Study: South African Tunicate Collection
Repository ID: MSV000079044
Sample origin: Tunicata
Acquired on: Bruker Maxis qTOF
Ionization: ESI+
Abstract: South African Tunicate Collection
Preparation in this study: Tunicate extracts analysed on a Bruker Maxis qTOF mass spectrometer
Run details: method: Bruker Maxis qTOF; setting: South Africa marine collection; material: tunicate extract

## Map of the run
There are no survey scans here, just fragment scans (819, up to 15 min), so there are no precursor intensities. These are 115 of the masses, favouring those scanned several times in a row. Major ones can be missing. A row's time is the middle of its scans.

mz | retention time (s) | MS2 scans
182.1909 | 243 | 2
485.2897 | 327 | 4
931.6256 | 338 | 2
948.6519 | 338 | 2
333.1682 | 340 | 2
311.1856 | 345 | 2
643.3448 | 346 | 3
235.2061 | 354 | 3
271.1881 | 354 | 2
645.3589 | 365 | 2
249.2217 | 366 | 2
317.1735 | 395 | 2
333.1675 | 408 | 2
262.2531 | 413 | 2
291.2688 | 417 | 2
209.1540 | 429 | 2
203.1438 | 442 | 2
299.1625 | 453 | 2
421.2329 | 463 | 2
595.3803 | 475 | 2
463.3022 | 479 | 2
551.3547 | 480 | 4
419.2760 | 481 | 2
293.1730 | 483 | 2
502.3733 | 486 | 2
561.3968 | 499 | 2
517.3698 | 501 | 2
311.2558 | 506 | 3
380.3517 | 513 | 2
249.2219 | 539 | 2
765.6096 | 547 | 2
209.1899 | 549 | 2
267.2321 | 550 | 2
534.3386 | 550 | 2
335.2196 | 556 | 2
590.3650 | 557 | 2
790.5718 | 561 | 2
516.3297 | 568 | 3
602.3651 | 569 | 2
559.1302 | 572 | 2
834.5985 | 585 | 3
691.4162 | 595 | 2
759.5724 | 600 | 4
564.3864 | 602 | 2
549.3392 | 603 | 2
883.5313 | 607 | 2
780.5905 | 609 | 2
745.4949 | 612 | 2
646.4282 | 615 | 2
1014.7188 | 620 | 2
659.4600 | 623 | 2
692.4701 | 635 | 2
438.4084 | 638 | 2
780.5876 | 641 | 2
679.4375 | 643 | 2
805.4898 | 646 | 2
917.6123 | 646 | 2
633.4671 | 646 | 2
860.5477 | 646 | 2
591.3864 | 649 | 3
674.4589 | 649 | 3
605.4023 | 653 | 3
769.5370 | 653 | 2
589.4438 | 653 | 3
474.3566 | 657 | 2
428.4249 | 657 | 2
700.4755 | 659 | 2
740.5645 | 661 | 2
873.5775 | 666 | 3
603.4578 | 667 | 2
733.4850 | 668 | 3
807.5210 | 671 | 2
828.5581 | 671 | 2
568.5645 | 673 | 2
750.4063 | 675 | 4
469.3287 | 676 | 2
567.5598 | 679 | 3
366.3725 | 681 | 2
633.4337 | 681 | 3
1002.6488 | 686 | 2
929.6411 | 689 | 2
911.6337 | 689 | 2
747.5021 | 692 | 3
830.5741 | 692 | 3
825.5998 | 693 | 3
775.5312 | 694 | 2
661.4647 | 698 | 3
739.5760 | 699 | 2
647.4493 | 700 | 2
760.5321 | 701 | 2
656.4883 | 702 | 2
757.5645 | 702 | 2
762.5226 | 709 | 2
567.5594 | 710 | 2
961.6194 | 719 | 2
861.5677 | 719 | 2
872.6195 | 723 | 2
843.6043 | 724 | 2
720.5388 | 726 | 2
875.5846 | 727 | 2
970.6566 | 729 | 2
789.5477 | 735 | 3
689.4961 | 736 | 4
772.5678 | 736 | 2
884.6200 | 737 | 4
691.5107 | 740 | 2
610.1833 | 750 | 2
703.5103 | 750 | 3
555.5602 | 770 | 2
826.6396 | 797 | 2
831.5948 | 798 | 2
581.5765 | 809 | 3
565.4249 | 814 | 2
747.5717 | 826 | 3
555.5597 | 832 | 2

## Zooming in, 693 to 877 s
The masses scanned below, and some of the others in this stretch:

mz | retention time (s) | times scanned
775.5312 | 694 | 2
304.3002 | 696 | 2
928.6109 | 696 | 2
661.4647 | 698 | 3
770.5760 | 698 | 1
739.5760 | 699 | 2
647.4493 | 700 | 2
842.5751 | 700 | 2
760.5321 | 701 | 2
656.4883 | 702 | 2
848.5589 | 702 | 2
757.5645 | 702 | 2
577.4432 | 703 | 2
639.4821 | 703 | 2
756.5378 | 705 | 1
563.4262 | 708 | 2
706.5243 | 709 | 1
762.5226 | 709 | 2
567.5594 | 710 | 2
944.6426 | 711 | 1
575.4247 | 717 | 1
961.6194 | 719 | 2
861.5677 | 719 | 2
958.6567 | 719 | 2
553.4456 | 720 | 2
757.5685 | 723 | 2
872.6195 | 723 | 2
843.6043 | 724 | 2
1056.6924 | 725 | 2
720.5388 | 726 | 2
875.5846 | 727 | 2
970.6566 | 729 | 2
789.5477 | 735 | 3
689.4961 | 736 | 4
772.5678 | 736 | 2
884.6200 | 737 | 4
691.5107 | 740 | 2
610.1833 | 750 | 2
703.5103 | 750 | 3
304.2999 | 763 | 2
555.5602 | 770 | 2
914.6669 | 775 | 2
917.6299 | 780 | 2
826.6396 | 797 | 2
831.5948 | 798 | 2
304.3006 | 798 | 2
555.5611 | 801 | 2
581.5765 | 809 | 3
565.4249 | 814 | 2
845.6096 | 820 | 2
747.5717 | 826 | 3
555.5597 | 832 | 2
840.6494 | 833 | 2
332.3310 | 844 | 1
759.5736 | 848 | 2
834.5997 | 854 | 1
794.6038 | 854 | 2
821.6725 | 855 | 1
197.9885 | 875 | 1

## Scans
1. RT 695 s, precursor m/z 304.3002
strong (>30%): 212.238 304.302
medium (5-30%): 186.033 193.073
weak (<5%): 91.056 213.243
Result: The ion is C21H38N+.

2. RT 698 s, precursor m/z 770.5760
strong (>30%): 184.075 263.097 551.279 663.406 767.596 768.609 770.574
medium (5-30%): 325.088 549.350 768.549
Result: Best ion formula, uncertain: C43H81NO8P+. This scan alone may not settle the call.

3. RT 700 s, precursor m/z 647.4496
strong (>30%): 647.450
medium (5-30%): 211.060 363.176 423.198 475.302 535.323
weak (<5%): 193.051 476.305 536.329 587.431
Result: Losses from the precursor: C2H4O2 to 587.431. Formula: undetermined. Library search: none.

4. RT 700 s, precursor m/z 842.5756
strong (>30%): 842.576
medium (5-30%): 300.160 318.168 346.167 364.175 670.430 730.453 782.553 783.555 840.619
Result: Losses from the precursor: C2H4O2 to 782.553. Formula: undetermined. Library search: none.

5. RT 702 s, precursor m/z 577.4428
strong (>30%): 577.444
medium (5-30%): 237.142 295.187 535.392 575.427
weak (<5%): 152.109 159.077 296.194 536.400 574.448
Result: Best ion formula, uncertain: C35H61O6+. This scan alone may not settle the call.

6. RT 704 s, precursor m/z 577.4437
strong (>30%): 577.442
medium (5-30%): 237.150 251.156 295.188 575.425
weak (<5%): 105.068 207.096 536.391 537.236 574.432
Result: Best ion formula, uncertain: C35H61O6+. This scan alone may not settle the call.

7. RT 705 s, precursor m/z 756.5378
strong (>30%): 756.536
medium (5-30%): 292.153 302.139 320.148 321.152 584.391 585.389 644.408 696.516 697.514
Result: Losses from the precursor: C2H4O2 to 696.516. Formula: undetermined. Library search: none.

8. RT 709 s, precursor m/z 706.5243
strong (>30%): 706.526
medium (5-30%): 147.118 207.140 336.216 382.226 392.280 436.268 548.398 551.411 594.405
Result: Tentative formulas, best first: C41H72NO8+ 0.68. If right, neutral C41H71NO8, [M+H]+. If C41H72NO8+: assigned ions: 594.405 C33H56NO8+, 548.398 C32H54NO6+, 436.268 C24H38NO6+, 392.280 C23H38NO4+, 336.216 C19H30NO4+, 147.118 C11H15+. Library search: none.

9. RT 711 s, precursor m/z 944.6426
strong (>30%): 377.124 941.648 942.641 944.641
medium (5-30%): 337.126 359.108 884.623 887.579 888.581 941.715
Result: Losses from the precursor: C4H8 to 888.581, C2H4O2 to 884.623. Formula: undetermined. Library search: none.

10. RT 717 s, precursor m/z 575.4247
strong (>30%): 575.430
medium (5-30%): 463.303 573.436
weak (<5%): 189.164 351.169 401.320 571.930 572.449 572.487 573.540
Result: Best ion formula, uncertain: C33H60NaO6+. This scan alone may not settle the call.

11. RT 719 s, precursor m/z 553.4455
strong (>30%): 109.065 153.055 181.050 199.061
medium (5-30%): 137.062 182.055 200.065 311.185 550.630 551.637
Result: Best ion formula, uncertain: C33H61O6+. This ion alone may not settle the call.

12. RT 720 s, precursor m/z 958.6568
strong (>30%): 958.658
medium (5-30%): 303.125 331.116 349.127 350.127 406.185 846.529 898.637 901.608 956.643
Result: Losses from the precursor: C2H4O2 to 898.637. Formula: undetermined. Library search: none.

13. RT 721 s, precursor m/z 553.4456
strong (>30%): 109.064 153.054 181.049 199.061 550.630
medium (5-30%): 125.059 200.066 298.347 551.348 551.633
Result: Best ion formula, uncertain: C33H61O6+. This ion alone may not settle the call.

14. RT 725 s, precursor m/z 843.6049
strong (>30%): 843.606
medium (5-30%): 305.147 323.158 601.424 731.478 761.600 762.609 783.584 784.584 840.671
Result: Losses from the precursor: C2H4O2 to 783.584. Formula: undetermined. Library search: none.

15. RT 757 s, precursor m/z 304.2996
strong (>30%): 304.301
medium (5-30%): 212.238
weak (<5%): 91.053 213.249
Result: The ion is C21H38N+. Likely class: Benzene and substituted derivatives.

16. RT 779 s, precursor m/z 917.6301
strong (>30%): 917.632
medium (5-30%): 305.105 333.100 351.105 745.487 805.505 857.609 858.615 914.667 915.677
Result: Losses from the precursor: C2H4O2 to 857.609. Formula: undetermined. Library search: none.

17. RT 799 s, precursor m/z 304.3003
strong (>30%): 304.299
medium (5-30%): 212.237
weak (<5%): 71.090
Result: The ion is C21H38N+. Likely class: Benzene and substituted derivatives. This scan alone may not settle the call.

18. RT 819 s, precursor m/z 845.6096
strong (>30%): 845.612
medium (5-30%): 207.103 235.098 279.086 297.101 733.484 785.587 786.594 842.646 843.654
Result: Losses from the precursor: C2H4O2 to 785.587. Formula: undetermined. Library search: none.

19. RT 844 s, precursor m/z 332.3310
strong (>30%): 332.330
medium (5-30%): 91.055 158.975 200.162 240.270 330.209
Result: [M]+ of C23H42N; a weak lead is Benzyl-dimethyl-tetradecylammonium, CCCCCCCCCCCCCC[N+](C)(C)Cc1ccccc1 or something close to it. Likely class: Benzene and substituted derivatives.

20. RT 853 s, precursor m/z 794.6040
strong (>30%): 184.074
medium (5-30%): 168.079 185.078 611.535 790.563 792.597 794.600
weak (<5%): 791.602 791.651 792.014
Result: Assigned product ions: 184.074 C5H15NO4P+, 168.079 C5H15NO3P+. Level 3: PC O-38:5 | C46H84NO7P | [M+H]+.

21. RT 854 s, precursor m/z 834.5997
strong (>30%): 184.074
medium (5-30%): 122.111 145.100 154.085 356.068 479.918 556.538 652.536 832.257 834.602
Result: Peaks explained: 184.074 C5H15NO4P+, 145.100 C11H13+. Lipid: PC 40:6 (C48H84NO8P, [M+H]+).

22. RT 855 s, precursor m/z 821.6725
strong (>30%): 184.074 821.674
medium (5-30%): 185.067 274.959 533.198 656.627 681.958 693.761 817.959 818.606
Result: Best ion formula, uncertain: C45H94N2O8P+.

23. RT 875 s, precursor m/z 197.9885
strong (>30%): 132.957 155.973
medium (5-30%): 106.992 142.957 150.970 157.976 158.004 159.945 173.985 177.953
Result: Likely inorganic or metal-containing ion.

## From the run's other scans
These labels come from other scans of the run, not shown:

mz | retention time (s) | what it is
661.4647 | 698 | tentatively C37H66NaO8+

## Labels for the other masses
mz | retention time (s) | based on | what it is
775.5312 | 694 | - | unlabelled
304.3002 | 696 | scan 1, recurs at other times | C21H38N+ (perhaps background, or a peak's tail)
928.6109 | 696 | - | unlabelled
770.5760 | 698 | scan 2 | tentatively C43H81NO8P+
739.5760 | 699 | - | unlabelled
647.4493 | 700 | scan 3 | unlabelled
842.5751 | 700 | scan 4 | unlabelled
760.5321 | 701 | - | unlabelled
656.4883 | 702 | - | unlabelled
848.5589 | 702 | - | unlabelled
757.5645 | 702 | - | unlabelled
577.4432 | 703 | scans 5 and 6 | tentatively C35H61O6+
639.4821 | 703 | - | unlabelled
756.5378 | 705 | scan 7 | unlabelled
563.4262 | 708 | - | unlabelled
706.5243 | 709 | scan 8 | unlabelled
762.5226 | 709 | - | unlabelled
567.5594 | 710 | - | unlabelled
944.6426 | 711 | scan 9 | unlabelled
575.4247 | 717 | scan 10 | tentatively C33H60NaO6+
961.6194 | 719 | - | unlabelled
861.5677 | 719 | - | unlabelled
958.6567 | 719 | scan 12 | unlabelled
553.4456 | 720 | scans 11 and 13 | tentatively C33H61O6+
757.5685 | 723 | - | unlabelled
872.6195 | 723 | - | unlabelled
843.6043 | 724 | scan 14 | unlabelled
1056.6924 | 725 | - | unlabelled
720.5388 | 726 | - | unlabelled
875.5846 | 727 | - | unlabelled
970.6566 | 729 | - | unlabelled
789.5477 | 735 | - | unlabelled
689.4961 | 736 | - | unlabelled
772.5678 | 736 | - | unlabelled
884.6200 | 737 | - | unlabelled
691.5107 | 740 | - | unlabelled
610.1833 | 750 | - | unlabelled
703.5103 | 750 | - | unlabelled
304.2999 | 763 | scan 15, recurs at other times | C21H38N+ (perhaps background, or a peak's tail)
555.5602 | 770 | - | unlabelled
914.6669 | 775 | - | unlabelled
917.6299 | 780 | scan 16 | unlabelled
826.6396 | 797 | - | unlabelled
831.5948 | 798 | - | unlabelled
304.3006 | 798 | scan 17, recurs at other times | probably C21H38N+ (perhaps background, or a peak's tail)
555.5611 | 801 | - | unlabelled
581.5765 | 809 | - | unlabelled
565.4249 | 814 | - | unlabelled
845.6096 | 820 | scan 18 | unlabelled
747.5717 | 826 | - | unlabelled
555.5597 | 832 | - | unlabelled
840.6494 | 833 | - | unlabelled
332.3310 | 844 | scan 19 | tentatively Benzyl-dimethyl-tetradecylammonium or an isomer, C23H42N [M]+, usually a lab contaminant
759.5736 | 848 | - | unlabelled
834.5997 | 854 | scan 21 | PC 40:6, C48H84NO8P [M+H]+
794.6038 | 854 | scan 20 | PC O-38:5, C46H84NO7P [M+H]+
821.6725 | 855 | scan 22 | tentatively C45H94N2O8P+
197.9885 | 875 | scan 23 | probably an inorganic or metal-containing ion